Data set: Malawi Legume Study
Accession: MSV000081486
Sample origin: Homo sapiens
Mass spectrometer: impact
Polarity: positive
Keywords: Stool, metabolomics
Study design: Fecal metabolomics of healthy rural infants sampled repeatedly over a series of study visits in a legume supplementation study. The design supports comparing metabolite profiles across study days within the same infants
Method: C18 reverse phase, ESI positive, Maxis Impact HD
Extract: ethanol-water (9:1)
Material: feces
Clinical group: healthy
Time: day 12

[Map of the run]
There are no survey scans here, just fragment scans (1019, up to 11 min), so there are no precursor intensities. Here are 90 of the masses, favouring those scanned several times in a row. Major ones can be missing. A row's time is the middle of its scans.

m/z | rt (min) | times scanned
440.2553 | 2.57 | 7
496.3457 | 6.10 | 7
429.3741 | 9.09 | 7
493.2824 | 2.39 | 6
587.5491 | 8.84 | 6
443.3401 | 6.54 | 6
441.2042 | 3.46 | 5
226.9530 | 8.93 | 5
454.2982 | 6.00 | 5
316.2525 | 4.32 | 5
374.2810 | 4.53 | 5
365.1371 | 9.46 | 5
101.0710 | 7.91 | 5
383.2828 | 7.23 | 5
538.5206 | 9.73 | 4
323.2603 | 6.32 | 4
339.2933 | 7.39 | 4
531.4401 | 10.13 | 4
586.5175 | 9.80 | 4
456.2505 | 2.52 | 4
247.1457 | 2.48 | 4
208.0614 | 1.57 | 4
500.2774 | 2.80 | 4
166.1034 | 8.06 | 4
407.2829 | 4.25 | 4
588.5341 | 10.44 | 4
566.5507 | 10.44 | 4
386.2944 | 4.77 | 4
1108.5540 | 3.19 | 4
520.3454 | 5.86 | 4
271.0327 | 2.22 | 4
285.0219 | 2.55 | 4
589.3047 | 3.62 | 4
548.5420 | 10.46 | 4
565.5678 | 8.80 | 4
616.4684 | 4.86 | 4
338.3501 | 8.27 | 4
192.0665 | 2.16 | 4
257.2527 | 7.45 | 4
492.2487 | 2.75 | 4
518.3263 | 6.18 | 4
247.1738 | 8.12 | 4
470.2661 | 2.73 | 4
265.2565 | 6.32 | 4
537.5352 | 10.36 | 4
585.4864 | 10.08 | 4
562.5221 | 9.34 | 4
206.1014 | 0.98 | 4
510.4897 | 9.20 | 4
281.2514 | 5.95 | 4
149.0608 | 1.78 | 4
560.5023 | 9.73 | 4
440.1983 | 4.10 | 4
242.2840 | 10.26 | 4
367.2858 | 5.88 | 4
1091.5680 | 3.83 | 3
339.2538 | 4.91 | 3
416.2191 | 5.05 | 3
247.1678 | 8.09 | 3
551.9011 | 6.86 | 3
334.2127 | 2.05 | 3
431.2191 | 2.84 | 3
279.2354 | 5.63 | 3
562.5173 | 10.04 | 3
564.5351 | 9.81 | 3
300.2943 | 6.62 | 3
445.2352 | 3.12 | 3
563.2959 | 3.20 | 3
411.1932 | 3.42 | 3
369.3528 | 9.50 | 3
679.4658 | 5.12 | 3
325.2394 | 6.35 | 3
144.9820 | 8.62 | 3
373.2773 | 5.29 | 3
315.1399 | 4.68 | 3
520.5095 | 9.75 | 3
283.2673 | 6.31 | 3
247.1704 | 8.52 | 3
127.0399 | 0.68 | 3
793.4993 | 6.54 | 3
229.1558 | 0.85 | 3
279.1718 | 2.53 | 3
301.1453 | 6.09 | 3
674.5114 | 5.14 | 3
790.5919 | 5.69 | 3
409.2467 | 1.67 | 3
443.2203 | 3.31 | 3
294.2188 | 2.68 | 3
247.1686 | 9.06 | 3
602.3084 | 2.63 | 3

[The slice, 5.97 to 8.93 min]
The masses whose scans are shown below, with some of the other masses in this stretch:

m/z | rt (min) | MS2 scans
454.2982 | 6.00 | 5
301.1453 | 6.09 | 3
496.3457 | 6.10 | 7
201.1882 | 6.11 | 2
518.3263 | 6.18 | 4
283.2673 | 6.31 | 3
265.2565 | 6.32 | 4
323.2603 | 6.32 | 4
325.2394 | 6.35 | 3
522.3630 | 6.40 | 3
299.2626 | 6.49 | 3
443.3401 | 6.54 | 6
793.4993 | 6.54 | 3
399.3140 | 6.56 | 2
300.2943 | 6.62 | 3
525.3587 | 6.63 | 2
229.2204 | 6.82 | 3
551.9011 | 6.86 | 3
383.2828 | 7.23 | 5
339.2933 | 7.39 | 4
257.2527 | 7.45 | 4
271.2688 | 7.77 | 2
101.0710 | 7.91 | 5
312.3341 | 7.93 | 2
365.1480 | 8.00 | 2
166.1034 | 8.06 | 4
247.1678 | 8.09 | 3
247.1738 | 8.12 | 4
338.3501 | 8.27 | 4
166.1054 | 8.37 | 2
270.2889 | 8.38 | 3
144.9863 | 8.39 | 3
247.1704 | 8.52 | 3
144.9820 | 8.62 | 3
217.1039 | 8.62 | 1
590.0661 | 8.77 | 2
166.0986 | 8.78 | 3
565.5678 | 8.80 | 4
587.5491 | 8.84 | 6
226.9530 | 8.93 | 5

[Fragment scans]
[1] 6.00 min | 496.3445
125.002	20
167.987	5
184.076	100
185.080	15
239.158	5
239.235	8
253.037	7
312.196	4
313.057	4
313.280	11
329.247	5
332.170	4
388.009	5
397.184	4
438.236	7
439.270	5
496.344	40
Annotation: The ion is C24H51NO7P+. This scan alone may not settle the call. (p = 0.96).
Assigned peaks: 184.076 = C12H10NO+; 312.196 = C13H31NO5P+; 329.247 = C22H33O2+; 496.344 = C24H51NO7P+ (precursor)

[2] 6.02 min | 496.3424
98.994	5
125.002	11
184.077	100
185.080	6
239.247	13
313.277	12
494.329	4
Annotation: Ion formula probably C24H51NO7P+. (p = 0.80).
Assigned peaks: 184.077 = C12H10NO+

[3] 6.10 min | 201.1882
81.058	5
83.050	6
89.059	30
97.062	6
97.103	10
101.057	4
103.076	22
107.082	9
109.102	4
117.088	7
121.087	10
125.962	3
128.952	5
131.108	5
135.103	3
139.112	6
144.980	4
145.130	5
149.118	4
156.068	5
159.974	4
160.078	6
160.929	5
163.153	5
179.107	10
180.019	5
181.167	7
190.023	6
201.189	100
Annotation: Unassigned.

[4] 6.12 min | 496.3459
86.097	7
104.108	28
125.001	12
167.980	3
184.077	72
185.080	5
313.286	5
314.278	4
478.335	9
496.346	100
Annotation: Mass differences fit H2O to 478.335. Small ions: 104.108 C5H14NO+, 86.097 C5H12N+. Commonly read as 104.108 (choline), though other structures fit.

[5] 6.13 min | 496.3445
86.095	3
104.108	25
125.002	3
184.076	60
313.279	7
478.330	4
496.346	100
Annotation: [M]+ of LPC 16:0, C24H51NO7P; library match, given at the level the spectrum supports.
Assigned peaks: 104.108 = C5H14NO+; 184.076 = C12H10NO+; 478.330 = C24H49NO6P+ (H2O lost); 496.346 = C24H51NO7P+ (precursor)

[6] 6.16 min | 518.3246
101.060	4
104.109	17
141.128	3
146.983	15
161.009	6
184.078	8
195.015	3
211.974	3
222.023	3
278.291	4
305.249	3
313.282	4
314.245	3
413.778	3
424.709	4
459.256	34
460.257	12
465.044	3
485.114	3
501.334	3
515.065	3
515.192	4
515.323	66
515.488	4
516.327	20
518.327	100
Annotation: Ion formula probably C24H50NNaO7P+.

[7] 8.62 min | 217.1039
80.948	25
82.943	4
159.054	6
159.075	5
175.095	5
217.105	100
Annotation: Likely inorganic or metal-containing ion. This scan alone may not settle the call. (p = 0.60)

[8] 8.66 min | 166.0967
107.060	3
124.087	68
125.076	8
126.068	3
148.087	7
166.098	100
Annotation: Likely formula C8H11N3O ([M+H]+, ion C8H12N3O+). (p = 0.89).
Assigned peaks: 107.060 = C6H7N2+ (C2H5NO lost); 124.087 = C6H10N3+ (C2H2O lost); 148.087 = C8H10N3+ (H2O lost); 166.098 = C8H12N3O+ (precursor)
Possible structures for C8H11N3O [M+H]+ (probability): CC(=O)Nc1ccc(C)c(N)n1 (in silico), p=0.08; CC(=O)Nc1cc(C)cc(N)n1 (in silico), p=0.04; CC(=O)Nc1nc(N)ccc1C (in silico), p=0.03; other, p=0.85

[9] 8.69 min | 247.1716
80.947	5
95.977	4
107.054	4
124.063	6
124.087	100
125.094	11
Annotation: Ion formula probably C16H23O2+. This scan alone may not settle the call.

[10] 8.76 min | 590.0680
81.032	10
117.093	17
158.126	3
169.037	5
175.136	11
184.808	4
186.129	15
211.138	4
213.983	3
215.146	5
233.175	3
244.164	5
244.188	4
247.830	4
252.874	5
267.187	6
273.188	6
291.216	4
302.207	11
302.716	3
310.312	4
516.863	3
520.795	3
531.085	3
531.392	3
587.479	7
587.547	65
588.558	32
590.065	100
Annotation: Likely inorganic or metal-containing ion. (p = 0.80)

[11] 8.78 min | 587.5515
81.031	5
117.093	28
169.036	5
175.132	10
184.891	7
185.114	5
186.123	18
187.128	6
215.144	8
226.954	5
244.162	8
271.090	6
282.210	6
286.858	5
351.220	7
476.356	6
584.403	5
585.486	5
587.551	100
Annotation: Ion formula probably C36H72N2NaO2+. Another ion of the same compound would help confirm this.

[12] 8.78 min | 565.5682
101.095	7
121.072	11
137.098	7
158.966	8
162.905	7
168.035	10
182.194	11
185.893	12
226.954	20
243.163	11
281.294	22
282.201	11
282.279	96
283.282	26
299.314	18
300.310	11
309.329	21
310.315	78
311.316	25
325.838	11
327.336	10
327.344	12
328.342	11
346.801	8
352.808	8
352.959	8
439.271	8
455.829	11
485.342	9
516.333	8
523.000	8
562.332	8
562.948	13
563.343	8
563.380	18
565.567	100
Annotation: Ion formula probably C36H73N2O2+.

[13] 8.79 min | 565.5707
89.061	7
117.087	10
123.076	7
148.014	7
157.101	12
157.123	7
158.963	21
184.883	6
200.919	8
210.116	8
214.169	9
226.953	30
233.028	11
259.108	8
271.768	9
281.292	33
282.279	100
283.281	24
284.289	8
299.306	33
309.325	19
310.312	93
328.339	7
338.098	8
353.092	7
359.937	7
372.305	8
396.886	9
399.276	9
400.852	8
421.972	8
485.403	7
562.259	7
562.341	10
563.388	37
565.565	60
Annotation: Tentatively N-[2-(hexadecanoylamino)ethyl]octadecanamide, CCCCCCCCCCCCCCCCCC(=O)NCCNC(=O)CCCCCCCCCCCCCCC or a related isomer (C36H72N2O2, [M+H]+). This scan alone may not settle the call. (p = 0.67).
Assigned peaks: 157.101 = C12H13+; 157.123 = C9H17O2+; 282.279 = C18H36NO+; 299.306 = C18H39N2O+; 309.325 = C20H41N2+; 310.312 = C20H40NO+; 565.565 = C36H73N2O2+ (precursor)

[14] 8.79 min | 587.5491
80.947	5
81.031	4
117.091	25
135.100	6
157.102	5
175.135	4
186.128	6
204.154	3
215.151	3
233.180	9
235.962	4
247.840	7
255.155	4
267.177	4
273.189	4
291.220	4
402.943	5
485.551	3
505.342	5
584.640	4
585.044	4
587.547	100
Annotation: Comes out with scan 13, and the two masses fit one molecule, C36H72N2O2, as [M+H]+ there and [M+Na]+ here. That would make the ion C36H72N2NaO2+.

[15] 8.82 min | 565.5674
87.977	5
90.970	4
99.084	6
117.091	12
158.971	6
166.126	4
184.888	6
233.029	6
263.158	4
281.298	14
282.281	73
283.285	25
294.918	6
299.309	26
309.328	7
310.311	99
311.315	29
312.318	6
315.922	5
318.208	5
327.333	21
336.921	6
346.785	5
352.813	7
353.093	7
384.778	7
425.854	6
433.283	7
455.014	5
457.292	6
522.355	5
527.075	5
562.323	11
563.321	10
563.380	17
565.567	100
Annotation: Likely N-[2-(hexadecanoylamino)ethyl]octadecanamide, CCCCCCCCCCCCCCCCCC(=O)NCCNC(=O)CCCCCCCCCCCCCCC or a close isomer (C36H72N2O2, [M+H]+). This scan alone may not settle the call. (p = 0.74).
Assigned peaks: 117.091 = C6H13O2+; 282.281 = C18H36NO+; 309.328 = C20H41N2+; 310.311 = C20H40NO+; 565.567 = C36H73N2O2+ (precursor)

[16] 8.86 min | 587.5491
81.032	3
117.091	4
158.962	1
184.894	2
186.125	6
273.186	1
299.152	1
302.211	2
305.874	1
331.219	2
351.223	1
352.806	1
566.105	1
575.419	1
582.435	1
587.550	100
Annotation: Comes out with scan 15, and together they fit one molecule, C36H72N2O2, as [M+H]+ there and [M+Na]+ here. That would make the ion C36H72N2NaO2+.

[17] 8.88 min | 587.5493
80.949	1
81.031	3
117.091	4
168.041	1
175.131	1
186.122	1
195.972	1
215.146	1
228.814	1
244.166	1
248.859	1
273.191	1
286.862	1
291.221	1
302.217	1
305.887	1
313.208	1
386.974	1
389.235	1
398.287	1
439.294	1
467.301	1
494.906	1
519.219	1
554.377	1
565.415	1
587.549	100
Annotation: Elutes with scan 15, and the two masses fit one molecule, C36H72N2O2, as [M+H]+ there and [M+Na]+ here. That would make the ion C36H72N2NaO2+.

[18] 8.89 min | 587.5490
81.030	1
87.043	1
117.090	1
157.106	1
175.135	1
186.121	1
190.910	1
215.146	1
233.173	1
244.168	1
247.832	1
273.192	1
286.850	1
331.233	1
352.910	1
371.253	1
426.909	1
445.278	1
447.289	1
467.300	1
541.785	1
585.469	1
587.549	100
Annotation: Appears at about the same time as scan 15, and the two masses fit one molecule, C36H72N2O2, as [M+H]+ there and [M+Na]+ here. That would make the ion C36H72N2NaO2+.

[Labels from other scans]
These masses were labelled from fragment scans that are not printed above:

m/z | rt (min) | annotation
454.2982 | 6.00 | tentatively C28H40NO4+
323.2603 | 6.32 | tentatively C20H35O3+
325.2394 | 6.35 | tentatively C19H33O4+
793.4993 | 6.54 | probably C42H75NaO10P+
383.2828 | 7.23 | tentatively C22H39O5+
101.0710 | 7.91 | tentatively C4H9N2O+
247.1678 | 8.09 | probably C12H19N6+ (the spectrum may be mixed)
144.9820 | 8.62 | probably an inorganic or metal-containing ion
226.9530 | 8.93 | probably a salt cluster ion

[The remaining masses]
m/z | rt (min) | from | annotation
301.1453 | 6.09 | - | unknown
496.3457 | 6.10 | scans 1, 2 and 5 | putatively LPC 16:0, C24H51NO7P [M]+
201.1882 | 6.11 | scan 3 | unknown
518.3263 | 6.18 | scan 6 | tentatively C24H50NNaO7P+
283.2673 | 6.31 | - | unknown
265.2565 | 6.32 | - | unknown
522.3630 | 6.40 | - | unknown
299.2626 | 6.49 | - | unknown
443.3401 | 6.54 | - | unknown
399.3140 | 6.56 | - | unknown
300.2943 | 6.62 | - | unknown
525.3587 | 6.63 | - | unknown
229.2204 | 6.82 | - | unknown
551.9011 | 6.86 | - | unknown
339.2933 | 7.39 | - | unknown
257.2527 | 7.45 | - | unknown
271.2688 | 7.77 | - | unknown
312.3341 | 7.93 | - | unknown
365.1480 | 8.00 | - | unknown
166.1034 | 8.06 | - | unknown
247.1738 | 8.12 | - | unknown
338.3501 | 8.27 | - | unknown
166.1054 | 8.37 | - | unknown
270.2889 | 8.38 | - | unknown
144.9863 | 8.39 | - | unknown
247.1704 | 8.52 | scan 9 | tentatively C16H23O2+
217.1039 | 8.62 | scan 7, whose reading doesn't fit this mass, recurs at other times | unknown (perhaps background, or a peak's tail)
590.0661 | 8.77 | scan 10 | probably an inorganic or metal-containing ion
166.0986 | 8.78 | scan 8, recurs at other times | probably C8H11N3O [M+H]+ (perhaps background, or a peak's tail)
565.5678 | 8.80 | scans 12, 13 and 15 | likely N-[2-(hexadecanoylamino)ethyl]octadecanamide or an isomer, C36H72N2O2 [M+H]+, usually a lab contaminant
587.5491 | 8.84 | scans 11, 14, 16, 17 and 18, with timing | probably [M+Na]+ of the molecule that gives 565.5678 (likely N-[2-(hexadecanoylamino)ethyl]octadecanamide or an isomer), usually a lab contaminant

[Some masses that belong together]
- At 8.80 min, 2 masses probably come from one molecule, likely N-[2-(hexadecanoylamino)ethyl]octadecanamide or an isomer (C36H72N2O2), usually a lab contaminant: 565.5678 [M+H]+ and 587.5491 [M+Na]+.